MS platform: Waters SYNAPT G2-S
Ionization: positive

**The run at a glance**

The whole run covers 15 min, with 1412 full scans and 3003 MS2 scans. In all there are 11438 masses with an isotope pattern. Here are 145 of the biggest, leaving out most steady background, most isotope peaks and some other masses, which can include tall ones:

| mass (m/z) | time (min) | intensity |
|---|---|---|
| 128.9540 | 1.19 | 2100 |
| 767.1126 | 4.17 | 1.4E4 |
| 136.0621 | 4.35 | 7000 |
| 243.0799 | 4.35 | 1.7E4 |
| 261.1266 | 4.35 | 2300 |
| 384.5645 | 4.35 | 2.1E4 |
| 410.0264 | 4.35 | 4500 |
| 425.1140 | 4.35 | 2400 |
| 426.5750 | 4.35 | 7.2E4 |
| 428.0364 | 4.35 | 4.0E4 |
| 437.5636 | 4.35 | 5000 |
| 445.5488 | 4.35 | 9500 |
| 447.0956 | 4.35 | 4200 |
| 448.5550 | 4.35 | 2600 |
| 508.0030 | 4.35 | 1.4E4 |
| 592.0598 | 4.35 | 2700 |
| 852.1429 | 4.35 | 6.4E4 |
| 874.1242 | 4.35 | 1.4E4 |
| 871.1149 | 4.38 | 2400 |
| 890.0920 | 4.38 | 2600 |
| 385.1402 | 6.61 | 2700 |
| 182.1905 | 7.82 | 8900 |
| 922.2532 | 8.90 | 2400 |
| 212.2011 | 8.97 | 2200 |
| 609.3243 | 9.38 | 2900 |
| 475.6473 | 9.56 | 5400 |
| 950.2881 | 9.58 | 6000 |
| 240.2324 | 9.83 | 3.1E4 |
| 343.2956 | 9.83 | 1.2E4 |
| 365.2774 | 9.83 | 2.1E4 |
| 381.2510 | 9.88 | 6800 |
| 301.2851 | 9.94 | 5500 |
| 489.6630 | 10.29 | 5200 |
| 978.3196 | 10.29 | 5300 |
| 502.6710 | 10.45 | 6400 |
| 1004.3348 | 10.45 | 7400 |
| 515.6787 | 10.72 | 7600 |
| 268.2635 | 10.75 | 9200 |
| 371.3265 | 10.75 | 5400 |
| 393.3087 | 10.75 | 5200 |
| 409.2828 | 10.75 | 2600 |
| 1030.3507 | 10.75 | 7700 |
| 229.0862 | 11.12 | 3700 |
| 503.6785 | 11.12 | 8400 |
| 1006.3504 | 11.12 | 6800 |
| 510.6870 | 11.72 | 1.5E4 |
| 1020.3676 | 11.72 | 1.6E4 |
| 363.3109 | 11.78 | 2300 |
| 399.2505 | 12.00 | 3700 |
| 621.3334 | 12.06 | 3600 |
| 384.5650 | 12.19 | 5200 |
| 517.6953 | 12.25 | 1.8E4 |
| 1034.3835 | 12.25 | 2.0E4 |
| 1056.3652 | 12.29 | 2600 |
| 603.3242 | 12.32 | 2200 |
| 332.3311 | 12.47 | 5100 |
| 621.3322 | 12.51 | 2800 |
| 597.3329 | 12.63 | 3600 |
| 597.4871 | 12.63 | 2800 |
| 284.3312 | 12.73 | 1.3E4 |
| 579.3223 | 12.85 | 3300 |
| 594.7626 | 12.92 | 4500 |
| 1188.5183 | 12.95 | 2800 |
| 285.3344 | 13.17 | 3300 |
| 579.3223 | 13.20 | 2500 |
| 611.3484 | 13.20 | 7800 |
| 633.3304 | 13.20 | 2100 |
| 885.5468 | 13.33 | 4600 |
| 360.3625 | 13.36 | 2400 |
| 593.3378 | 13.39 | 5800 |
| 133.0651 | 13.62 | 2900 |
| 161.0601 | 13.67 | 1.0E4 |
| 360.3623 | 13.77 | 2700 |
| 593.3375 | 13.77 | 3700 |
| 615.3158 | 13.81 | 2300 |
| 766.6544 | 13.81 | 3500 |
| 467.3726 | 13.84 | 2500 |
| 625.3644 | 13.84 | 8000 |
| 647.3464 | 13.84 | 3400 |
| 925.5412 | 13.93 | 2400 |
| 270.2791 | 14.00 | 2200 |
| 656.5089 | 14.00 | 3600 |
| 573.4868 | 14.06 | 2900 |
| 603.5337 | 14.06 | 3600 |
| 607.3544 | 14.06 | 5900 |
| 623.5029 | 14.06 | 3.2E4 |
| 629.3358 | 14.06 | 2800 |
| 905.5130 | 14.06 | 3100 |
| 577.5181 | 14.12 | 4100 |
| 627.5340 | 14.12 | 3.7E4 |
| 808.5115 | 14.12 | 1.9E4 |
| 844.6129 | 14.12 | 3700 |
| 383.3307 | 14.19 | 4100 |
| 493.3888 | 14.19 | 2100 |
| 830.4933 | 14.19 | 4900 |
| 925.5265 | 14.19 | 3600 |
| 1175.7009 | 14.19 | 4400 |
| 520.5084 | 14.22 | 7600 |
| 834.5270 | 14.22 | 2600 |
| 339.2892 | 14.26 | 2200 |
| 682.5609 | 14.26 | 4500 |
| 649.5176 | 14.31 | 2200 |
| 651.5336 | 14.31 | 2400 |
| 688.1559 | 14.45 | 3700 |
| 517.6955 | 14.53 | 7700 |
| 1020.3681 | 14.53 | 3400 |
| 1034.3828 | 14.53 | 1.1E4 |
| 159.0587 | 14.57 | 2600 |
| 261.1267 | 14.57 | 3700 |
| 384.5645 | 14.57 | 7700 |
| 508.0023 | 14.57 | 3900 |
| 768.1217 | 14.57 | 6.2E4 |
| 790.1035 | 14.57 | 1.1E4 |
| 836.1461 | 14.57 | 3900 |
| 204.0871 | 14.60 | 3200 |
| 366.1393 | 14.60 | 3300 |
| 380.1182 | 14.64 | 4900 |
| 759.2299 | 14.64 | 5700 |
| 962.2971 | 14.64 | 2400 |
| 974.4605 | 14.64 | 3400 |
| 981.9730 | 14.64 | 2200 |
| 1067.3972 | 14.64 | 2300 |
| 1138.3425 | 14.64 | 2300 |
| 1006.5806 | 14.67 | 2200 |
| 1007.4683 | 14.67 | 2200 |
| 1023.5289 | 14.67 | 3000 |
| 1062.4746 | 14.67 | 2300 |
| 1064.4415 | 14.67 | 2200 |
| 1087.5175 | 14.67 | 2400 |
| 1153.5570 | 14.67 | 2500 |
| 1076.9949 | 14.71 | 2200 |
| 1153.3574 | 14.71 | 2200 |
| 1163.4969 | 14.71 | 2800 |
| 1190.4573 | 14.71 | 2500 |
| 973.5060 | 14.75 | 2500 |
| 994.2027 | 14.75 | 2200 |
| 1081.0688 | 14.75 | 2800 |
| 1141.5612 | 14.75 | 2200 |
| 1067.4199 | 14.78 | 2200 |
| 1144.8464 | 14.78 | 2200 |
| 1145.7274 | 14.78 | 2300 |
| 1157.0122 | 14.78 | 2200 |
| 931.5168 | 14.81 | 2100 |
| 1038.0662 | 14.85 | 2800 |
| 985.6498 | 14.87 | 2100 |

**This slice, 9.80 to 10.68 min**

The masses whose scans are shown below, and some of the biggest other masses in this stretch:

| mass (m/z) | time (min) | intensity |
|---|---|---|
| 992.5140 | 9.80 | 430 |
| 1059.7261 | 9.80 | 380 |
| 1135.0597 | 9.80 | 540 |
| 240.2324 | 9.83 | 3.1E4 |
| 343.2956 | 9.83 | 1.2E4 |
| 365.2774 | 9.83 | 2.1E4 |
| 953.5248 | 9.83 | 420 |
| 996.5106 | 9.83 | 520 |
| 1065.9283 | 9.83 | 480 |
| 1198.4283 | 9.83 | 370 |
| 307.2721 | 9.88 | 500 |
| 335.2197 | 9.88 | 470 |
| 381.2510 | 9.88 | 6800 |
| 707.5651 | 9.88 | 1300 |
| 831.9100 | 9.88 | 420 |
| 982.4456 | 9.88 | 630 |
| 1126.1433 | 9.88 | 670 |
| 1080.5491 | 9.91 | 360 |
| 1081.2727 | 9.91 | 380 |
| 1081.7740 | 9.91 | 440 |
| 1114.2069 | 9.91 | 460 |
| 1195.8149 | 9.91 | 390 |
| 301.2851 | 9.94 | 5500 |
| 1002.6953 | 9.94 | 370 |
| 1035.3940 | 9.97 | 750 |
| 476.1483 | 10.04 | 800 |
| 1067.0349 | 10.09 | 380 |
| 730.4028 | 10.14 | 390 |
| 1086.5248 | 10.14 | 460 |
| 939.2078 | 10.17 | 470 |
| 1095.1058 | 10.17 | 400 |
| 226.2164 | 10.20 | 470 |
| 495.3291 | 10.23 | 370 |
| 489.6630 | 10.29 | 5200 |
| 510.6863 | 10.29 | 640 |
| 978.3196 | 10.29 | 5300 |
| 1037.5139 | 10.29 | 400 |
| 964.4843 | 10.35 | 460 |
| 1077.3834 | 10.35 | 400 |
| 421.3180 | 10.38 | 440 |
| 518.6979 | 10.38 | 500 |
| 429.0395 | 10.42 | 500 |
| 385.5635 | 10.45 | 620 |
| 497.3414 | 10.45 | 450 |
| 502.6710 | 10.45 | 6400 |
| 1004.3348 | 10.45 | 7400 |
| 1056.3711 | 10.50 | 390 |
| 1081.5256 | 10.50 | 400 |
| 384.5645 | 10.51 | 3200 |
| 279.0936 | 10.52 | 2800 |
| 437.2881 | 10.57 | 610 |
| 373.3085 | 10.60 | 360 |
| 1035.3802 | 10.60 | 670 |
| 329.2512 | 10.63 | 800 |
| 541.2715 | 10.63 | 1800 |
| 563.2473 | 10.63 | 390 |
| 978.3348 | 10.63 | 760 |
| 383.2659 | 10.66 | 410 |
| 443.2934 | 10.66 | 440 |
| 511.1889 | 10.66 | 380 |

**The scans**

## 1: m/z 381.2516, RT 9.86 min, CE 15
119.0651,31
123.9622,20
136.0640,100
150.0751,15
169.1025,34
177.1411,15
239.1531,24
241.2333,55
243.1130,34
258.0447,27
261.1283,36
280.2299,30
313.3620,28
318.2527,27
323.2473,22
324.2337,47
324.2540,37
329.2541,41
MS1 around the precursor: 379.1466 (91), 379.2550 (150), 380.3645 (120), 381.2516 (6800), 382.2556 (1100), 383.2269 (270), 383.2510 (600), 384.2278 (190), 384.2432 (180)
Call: Composition C19H38KN2O3+; not identified further. Another ion of the same compound would help confirm this.

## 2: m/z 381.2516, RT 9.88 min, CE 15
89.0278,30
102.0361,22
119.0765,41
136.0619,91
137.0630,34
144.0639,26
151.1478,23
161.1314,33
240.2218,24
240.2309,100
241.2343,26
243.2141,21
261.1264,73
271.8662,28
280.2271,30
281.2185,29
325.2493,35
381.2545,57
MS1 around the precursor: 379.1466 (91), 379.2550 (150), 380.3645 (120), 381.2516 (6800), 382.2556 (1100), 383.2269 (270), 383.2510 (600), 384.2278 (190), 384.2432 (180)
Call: Composition C19H38KN2O3+; not identified further. Another ion of the same compound would help confirm this.

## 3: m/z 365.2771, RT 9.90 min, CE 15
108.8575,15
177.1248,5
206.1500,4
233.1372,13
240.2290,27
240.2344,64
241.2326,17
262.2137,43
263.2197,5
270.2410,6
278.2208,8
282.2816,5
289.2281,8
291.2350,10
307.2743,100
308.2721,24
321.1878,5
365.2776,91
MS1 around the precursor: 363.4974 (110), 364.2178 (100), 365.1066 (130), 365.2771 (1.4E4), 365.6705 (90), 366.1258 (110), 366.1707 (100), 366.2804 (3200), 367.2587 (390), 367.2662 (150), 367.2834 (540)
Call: Elutes with scan 1, and together they fit one molecule, C19H38N2O3, as [M+K]+ there and [M+Na]+ here. Likely Lauramidopropyl betaine, CCCCCCCCCCCC(=O)NCCC[N+](C)(C)CC(=O)[O-] or a close isomer (C19H38N2O3, [M+Na]+). Estimated probability 0.89. Class: Carboxylic acids and derivatives.
Peak formulas, by exact mass:
- 365.2776 precursor
- 270.2410 C16H32NO2+ (C3H6NNaO lost)
- 240.2290 C15H30NO+ (C4H8NNaO2 lost)
- 206.1500 C11H21NNaO+ (C8H17NO2 lost)

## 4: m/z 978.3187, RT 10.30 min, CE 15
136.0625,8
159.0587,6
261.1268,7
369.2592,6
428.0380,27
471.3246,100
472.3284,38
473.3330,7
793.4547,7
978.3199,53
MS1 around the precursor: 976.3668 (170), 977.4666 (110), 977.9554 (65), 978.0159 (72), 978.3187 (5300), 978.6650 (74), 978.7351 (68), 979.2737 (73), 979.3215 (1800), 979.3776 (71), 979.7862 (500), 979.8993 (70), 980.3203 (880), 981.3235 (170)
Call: C35H62N7O17P3S, [M+H]+: myristoylCoA or an isomer (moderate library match). CCCCCCCCCCCCCC(=O)SCCNC(=O)CCNC(=O)C(O)C(C)(C)COP(=O)(O)OP(=O)(O)OCC1OC(n2cnc3c(N)ncnc32)C(O)C1OP(=O)(O)O The spectrum does not place double bonds or branches.
Peak formulas, by exact mass:
- 978.3199 precursor
- 159.0587 C6H11N2OS+

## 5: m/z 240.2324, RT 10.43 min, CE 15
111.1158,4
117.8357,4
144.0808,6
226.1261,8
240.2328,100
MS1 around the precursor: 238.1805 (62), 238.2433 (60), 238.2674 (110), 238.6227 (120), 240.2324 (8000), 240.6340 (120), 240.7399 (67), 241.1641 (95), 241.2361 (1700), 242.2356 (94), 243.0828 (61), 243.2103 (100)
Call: Best ion formula, uncertain: C15H30NO+. A better scan would help confirm this.

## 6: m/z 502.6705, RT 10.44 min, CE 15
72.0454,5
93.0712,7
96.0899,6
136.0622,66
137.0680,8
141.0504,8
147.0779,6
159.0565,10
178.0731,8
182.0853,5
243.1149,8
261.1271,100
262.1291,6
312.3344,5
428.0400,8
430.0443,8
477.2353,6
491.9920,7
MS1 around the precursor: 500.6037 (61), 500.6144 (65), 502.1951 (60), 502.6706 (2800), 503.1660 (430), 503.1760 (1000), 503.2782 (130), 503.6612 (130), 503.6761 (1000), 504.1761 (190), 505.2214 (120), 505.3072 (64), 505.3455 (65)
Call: Likely multiply charged ion. Another ion of the same compound would help confirm this. Estimated probability 0.90.

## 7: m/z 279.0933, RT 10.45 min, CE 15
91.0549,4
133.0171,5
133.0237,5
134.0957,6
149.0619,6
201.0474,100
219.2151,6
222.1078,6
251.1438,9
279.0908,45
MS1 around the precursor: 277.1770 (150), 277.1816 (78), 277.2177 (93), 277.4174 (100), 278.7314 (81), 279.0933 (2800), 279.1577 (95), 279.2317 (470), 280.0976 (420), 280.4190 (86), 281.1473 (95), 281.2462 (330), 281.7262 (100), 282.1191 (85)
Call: Tentatively Triphenylphosphine oxide, O=P(c1ccccc1)(c1ccccc1)c1ccccc1 (C18H15OP, [M+H]+). Estimated probability 0.54.
Peak formulas, by exact mass:
- 279.0908 precursor
- 201.0474 C12H10OP+ (C6H6 lost)
Possible structures for C18H15OP [M+H]+ (probability):
- Triphenylphosphine oxide, O=P(c1ccccc1)(c1ccccc1)c1ccccc1, p=0.54
- other, p=0.46

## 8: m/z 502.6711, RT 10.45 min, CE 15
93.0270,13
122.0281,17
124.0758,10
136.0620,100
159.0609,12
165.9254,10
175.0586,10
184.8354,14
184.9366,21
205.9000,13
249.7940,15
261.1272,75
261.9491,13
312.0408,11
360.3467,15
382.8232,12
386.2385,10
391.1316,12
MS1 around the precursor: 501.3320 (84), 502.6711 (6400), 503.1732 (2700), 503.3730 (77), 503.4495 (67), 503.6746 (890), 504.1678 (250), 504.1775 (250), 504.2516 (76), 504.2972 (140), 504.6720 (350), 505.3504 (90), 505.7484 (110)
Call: Likely multiply charged ion. Another ion of the same compound would help confirm this. Estimated probability 0.90.

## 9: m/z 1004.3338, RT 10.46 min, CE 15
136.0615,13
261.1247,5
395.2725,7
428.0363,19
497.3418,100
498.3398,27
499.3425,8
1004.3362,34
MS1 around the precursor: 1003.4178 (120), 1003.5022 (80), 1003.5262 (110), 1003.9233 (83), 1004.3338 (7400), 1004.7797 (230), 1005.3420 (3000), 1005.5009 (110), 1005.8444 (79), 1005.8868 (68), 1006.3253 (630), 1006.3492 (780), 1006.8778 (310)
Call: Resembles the [M+H]+ spectrum of myristoylCoA (CCCCCCCCCCCCCC(=O)SCCNC(=O)CCNC(=O)C(O)C(C)(C)COP(=O)(O)OP(=O)(O)OCC1OC(n2cnc3c(N)ncnc32)C(O)C1OP(=O)(O)O, m/z 978.3209); the precursor differs by +C2H2. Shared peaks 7, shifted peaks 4. Likely C37H64N7O17P3S, observed as [M+H]+. Suggests C2H2 more (two carbons and a double bond). The formula is firmer than the structure.

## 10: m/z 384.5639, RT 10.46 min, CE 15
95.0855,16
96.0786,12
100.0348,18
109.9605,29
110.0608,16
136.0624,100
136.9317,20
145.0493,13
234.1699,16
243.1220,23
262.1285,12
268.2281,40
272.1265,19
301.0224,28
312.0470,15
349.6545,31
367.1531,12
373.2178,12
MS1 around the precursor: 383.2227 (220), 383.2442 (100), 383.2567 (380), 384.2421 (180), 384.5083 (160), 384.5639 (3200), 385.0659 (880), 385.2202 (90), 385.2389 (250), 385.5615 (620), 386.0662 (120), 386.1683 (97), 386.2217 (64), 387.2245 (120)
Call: No annotation.

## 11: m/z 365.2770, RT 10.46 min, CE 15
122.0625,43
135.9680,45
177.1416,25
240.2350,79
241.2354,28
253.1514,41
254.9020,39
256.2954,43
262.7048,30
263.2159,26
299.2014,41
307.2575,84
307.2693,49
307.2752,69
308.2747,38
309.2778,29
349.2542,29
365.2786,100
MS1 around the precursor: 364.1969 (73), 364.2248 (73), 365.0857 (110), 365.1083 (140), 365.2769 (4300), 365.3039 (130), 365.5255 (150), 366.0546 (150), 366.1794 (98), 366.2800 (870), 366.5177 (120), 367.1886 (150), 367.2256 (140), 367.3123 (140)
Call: This mass peaks at the same time as that of scan 1, and together they fit one molecule, C19H38N2O3, as [M+K]+ there and [M+Na]+ here. [M+Na]+ of C19H38N2O3; a weak lead is Lauramidopropyl betaine, CCCCCCCCCCCC(=O)NCCC[N+](C)(C)CC(=O)[O-] or something close to it.

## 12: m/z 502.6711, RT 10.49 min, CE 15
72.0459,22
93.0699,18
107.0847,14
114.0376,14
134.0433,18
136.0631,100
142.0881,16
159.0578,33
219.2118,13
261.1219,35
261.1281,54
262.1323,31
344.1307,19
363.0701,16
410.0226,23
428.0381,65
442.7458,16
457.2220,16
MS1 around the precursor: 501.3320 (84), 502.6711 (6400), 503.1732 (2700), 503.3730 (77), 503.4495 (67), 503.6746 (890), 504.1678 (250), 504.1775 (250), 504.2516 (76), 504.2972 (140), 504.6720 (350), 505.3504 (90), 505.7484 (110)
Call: Likely multiply charged ion. Another ion of the same compound would help confirm this. Estimated probability 0.90.

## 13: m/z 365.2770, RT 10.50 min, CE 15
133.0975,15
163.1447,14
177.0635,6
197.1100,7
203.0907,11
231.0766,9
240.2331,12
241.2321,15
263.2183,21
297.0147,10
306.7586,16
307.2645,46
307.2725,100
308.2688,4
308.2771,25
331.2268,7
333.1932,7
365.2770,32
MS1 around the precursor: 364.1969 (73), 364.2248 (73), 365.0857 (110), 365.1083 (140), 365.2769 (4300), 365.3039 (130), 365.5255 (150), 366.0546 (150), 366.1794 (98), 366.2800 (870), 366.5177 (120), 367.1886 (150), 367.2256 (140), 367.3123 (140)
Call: This mass peaks at the same time as that of scan 1, and the two masses fit one molecule, C19H38N2O3, as [M+K]+ there and [M+Na]+ here. [M+Na]+ of C19H38N2O3; a weak lead is Lauramidopropyl betaine, CCCCCCCCCCCC(=O)NCCC[N+](C)(C)CC(=O)[O-] or something close to it. Estimated probability 0.67.
Peak formulas, by exact mass:
- 365.2770 precursor
- 240.2331 C15H30NO+ (C4H8NNaO2 lost)
Possible structures for C19H38N2O3 [M+Na]+ (probability):
- Lauramidopropyl betaine, CCCCCCCCCCCC(=O)NCCC[N+](C)(C)CC(=O)[O-], p=0.44
- other, p=0.56

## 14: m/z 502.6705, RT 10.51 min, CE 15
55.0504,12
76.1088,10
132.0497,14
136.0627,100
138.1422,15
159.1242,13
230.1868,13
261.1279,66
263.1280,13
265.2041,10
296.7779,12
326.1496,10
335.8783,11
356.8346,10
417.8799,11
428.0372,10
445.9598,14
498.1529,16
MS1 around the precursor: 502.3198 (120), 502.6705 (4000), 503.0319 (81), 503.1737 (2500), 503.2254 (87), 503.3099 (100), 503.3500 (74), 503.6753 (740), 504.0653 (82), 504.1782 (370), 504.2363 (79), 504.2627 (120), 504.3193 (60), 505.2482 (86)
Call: Likely multiply charged ion. Another ion of the same compound would help confirm this. Estimated probability 0.90.

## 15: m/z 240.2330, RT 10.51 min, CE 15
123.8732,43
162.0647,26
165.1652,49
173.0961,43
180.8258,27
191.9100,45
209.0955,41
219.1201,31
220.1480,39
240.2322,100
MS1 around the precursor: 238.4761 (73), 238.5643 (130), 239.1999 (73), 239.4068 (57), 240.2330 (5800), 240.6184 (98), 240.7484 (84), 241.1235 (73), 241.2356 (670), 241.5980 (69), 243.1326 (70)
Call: Appears at about the same time as scan 13, which has this ion among its fragments, so it may be a piece broken off in the ion source. Without that clue: Best ion formula, uncertain: C15H30NO+. A better scan would help confirm this. Some main peaks are unassigned, so the spectrum may be mixed.

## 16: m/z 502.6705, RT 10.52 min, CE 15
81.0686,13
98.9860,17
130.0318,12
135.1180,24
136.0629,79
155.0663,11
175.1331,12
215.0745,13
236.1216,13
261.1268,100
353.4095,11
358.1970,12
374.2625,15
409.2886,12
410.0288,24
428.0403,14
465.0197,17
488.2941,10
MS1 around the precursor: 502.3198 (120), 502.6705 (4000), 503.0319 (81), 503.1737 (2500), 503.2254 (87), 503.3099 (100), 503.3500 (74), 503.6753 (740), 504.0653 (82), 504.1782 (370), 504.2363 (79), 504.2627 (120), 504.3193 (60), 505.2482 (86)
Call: Likely multiply charged ion. Another ion of the same compound would help confirm this. Estimated probability 0.90.

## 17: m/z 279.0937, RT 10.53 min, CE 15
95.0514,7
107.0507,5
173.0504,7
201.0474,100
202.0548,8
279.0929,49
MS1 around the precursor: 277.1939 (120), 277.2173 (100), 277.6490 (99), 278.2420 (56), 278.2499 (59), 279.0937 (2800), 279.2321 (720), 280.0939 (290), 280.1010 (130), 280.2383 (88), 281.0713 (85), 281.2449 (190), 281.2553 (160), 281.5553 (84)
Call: Tentatively Triphenylphosphine oxide, O=P(c1ccccc1)(c1ccccc1)c1ccccc1 (C18H15OP, [M+H]+). Estimated probability 0.68. Class: Benzene and substituted derivatives.
Peak formulas, by exact mass:
- 279.0929 precursor
- 201.0474 C12H10OP+ (C6H6 lost)
Possible structures for C18H15OP [M+H]+ (probability):
- Triphenylphosphine oxide, O=P(c1ccccc1)(c1ccccc1)c1ccccc1, p=0.68
- other, p=0.32

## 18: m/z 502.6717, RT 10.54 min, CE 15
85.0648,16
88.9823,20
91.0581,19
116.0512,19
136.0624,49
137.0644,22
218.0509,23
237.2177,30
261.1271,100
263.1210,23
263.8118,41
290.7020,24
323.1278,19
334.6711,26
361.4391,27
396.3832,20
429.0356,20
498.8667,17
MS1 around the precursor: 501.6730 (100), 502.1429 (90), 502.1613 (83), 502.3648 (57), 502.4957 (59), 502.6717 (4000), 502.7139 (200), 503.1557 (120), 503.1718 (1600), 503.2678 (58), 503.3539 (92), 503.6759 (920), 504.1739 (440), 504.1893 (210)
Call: Likely multiply charged ion. Another ion of the same compound would help confirm this. Estimated probability 0.90.

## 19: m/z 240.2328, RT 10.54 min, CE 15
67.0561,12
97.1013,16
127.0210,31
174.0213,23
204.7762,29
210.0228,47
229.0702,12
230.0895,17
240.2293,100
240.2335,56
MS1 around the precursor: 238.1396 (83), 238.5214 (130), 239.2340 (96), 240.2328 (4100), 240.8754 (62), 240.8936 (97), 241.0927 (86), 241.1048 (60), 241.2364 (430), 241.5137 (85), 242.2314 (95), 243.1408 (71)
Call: Comes out with scan 13, whose fragments include this mass, so it may be a piece formed before the scan. From this scan alone: Best ion formula, uncertain: C15H30NO+. May be an in-source fragment.

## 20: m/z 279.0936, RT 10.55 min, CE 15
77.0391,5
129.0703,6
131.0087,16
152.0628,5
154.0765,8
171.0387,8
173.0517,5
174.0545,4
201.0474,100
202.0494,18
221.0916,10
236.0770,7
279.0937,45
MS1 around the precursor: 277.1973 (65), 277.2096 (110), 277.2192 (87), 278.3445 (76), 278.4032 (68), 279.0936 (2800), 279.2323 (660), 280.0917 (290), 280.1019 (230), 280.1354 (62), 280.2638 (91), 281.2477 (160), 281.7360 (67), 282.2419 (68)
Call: Tentatively Triphenylphosphine oxide, O=P(c1ccccc1)(c1ccccc1)c1ccccc1 (C18H15OP, [M+H]+). Estimated probability 0.58. Class: Benzene and substituted derivatives. A better scan would help confirm this.
Peak formulas, by exact mass:
- 279.0937 precursor
- 201.0474 C12H10OP+ (C6H6 lost)
Possible structures for C18H15OP [M+H]+ (probability):
- Triphenylphosphine oxide, O=P(c1ccccc1)(c1ccccc1)c1ccccc1, p=0.58
- other, p=0.42

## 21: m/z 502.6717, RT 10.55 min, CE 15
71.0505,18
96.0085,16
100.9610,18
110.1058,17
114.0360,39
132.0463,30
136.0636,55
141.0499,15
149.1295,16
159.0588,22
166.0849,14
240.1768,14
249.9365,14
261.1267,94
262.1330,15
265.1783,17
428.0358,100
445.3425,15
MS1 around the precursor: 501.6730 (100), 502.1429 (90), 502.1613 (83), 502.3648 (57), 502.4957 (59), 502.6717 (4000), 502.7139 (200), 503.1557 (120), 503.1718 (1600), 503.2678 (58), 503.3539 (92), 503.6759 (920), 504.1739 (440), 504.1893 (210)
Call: Likely multiply charged ion. Another ion of the same compound would help confirm this. Estimated probability 0.90.

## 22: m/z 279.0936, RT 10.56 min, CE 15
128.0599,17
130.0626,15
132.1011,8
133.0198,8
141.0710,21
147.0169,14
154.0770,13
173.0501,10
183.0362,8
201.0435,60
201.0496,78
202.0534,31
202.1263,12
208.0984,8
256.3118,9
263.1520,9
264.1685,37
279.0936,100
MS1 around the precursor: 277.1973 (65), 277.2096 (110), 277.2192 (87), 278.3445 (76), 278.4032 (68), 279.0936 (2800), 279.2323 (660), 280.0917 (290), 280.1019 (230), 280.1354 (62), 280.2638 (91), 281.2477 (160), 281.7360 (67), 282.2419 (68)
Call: Composition C18H16OP+; not identified further.

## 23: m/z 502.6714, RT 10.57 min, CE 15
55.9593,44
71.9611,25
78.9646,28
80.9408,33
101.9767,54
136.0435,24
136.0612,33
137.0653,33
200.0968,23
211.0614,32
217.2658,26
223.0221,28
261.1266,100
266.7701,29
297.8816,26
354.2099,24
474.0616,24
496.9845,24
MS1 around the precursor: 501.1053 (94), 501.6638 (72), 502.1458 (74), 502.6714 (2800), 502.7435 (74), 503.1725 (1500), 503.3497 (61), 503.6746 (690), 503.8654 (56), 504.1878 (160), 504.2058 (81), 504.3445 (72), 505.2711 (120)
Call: Likely multiply charged ion. Another ion of the same compound would help confirm this. Estimated probability 0.90.

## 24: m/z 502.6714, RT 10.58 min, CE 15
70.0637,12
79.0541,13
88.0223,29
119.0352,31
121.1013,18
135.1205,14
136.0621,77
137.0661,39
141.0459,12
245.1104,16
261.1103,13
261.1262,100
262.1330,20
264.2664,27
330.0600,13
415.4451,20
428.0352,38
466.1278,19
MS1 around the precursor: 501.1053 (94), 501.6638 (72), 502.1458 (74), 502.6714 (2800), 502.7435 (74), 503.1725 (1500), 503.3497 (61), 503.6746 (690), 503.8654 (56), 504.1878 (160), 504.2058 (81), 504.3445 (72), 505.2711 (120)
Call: Likely multiply charged ion. Another ion of the same compound would help confirm this. Estimated probability 0.90.

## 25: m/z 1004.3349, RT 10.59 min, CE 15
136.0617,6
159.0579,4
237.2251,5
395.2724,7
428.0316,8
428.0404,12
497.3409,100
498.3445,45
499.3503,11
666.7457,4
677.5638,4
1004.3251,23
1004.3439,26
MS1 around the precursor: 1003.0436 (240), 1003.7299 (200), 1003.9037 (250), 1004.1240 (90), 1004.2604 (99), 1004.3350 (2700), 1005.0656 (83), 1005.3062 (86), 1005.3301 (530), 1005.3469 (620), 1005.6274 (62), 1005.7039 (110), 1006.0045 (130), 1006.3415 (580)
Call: Likely formula C37H64N7O17P3S ([M+H]+, ion C37H65N7O17P3S+). Estimated probability 0.81.
Possible structures for C37H64N7O17P3S [M+H]+ (probability):
- hexadecenoyl-CoA, CCCCCCC=CCCCCCCCC(=O)SCCNC(=O)CCNC(=O)C(O)C(C)(C)COP(=O)(O)OP(=O)(O)OCC1OC(n2cnc3c(N)ncnc32)C(O)C1OP(=O)(O)O, p=0.40
- hexadec-11-enoyl-CoA, CCCCC=CCCCCCCCCCC(=O)SCCNC(=O)CCNC(=O)C(O)C(C)(C)COP(=O)(O)OP(=O)(O)OCC1OC(n2cnc3c(N)ncnc32)C(O)C1OP(=O)(O)O, p=0.07
- other, p=0.53

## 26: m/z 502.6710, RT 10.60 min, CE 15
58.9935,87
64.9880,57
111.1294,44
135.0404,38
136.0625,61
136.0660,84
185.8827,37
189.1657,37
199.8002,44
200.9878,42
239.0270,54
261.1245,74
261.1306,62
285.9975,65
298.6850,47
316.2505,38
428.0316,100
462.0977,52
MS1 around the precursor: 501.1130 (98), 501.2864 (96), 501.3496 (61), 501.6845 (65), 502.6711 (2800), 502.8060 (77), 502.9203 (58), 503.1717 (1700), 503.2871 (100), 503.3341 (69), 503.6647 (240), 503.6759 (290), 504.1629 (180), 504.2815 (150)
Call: Likely multiply charged ion. Another ion of the same compound would help confirm this. Estimated probability 0.90.

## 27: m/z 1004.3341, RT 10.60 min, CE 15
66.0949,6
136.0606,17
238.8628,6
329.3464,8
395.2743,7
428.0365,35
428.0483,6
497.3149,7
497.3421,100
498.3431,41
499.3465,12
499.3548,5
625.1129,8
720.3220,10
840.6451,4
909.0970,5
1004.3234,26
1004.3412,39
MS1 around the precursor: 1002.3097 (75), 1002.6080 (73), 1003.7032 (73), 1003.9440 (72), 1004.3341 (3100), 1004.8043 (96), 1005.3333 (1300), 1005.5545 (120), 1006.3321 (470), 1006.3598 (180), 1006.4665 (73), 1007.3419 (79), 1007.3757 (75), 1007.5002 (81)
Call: Likely formula C37H64N7O17P3S ([M+H]+, ion C37H65N7O17P3S+). Estimated probability 0.81.
Possible structures for C37H64N7O17P3S [M+H]+ (probability):
- hexadecenoyl-CoA, CCCCCCC=CCCCCCCCC(=O)SCCNC(=O)CCNC(=O)C(O)C(C)(C)COP(=O)(O)OP(=O)(O)OCC1OC(n2cnc3c(N)ncnc32)C(O)C1OP(=O)(O)O, p=0.41
- 2-methyl-(2E)-pentadecenoyl-CoA, CCCCCCCCCCCCC=C(C)C(=O)SCCNC(=O)CCNC(=O)C(O)C(C)(C)COP(=O)(O)OP(=O)(O)OCC1OC(n2cnc3c(N)ncnc32)C(O)C1OP(=O)(O)O, p=0.11
- other, p=0.48

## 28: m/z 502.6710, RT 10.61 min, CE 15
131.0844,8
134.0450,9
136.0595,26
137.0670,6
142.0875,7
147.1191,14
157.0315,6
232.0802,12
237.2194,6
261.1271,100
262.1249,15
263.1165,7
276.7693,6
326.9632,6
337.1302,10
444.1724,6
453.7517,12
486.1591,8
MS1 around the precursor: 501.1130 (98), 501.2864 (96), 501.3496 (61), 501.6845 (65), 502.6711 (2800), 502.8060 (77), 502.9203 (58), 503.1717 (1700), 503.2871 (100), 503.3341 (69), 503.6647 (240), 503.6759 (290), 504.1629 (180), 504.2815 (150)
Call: Likely multiply charged ion. Another ion of the same compound would help confirm this. Estimated probability 0.90.

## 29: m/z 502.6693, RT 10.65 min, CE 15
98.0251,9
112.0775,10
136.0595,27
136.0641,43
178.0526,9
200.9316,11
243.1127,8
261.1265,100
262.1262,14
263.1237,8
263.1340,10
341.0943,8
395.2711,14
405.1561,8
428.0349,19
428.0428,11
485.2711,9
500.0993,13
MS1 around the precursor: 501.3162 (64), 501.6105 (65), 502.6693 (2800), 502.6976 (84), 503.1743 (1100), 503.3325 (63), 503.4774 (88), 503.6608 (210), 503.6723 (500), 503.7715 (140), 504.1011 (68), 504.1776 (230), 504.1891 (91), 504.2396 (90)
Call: Likely multiply charged ion. Another ion of the same compound would help confirm this. Estimated probability 0.90.

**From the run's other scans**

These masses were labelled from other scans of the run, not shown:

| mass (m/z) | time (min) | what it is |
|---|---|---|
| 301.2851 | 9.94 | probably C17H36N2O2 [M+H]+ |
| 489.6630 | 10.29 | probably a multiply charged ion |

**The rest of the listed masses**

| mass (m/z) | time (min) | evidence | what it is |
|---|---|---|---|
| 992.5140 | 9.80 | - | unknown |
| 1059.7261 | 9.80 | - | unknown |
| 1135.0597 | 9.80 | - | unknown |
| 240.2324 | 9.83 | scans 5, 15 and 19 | tentatively C15H30NO+ |
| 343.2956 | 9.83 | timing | probably [M+H]+ of the molecule that gives 365.2774 (likely Lauramidopropyl betaine or an isomer), usually a lab contaminant |
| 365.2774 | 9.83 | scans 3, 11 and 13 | likely Lauramidopropyl betaine or an isomer, C19H38N2O3 [M+Na]+, usually a lab contaminant |
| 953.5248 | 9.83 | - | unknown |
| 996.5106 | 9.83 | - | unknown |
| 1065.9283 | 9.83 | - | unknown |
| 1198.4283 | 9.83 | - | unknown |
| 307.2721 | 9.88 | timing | probably [M+H-2H2O]+ of the molecule that gives 365.2774 (likely Lauramidopropyl betaine or an isomer), usually a lab contaminant |
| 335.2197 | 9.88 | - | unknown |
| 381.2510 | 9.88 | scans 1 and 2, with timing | probably [M+K]+ of the molecule that gives 365.2774 (likely Lauramidopropyl betaine or an isomer), usually a lab contaminant |
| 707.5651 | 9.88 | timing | probably [2M+Na]+ of the molecule that gives 365.2774 (likely Lauramidopropyl betaine or an isomer), usually a lab contaminant |
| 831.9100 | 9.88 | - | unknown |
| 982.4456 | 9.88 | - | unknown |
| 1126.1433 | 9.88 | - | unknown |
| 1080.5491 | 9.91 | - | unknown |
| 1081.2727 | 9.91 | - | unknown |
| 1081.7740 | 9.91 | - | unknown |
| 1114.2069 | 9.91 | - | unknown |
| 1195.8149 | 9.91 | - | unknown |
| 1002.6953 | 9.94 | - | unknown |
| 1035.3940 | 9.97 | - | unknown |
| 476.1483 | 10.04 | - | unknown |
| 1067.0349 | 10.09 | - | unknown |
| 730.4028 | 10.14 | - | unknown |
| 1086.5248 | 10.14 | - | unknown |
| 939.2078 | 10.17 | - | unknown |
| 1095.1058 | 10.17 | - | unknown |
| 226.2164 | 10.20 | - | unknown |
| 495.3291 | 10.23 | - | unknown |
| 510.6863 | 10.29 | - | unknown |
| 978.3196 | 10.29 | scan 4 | tentatively myristoylCoA or an isomer, C35H62N7O17P3S [M+H]+ |
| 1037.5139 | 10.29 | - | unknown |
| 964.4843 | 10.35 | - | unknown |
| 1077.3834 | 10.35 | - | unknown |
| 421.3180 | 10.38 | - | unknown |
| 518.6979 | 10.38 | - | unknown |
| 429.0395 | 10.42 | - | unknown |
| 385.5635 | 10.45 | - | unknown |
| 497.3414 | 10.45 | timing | probably an in-source fragment of the molecule that gives 1004.3348 (C37H64N7O17P3S) |
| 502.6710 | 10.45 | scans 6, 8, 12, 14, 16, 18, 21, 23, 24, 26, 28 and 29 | probably a multiply charged ion |
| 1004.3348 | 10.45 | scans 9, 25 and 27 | probably C37H64N7O17P3S [M+H]+ |
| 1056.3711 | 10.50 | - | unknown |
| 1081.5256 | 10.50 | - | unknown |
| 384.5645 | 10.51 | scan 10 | unknown |
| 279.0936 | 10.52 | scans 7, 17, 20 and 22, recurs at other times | tentatively Triphenylphosphine oxide, C18H15OP [M+H]+, usually a lab contaminant (perhaps background, or a peak's tail) |
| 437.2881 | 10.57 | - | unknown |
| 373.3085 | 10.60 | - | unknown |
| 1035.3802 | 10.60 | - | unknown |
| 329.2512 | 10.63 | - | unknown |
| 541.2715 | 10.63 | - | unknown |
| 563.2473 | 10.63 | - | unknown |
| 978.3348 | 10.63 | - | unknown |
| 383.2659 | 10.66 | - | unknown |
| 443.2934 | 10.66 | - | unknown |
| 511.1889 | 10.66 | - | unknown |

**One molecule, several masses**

- At 9.83 min, 5 masses probably come from one molecule, likely Lauramidopropyl betaine or an isomer (C19H38N2O3), usually a lab contaminant: 365.2774 [M+Na]+, 343.2956 [M+H]+, 381.2510 [M+K]+, 307.2721 [M+H-2H2O]+ and 707.5651 [2M+Na]+.
- At 10.45 min, 2 masses probably come from one molecule, C37H64N7O17P3S: 1004.3348 [M+H]+ and 497.3414 fragment.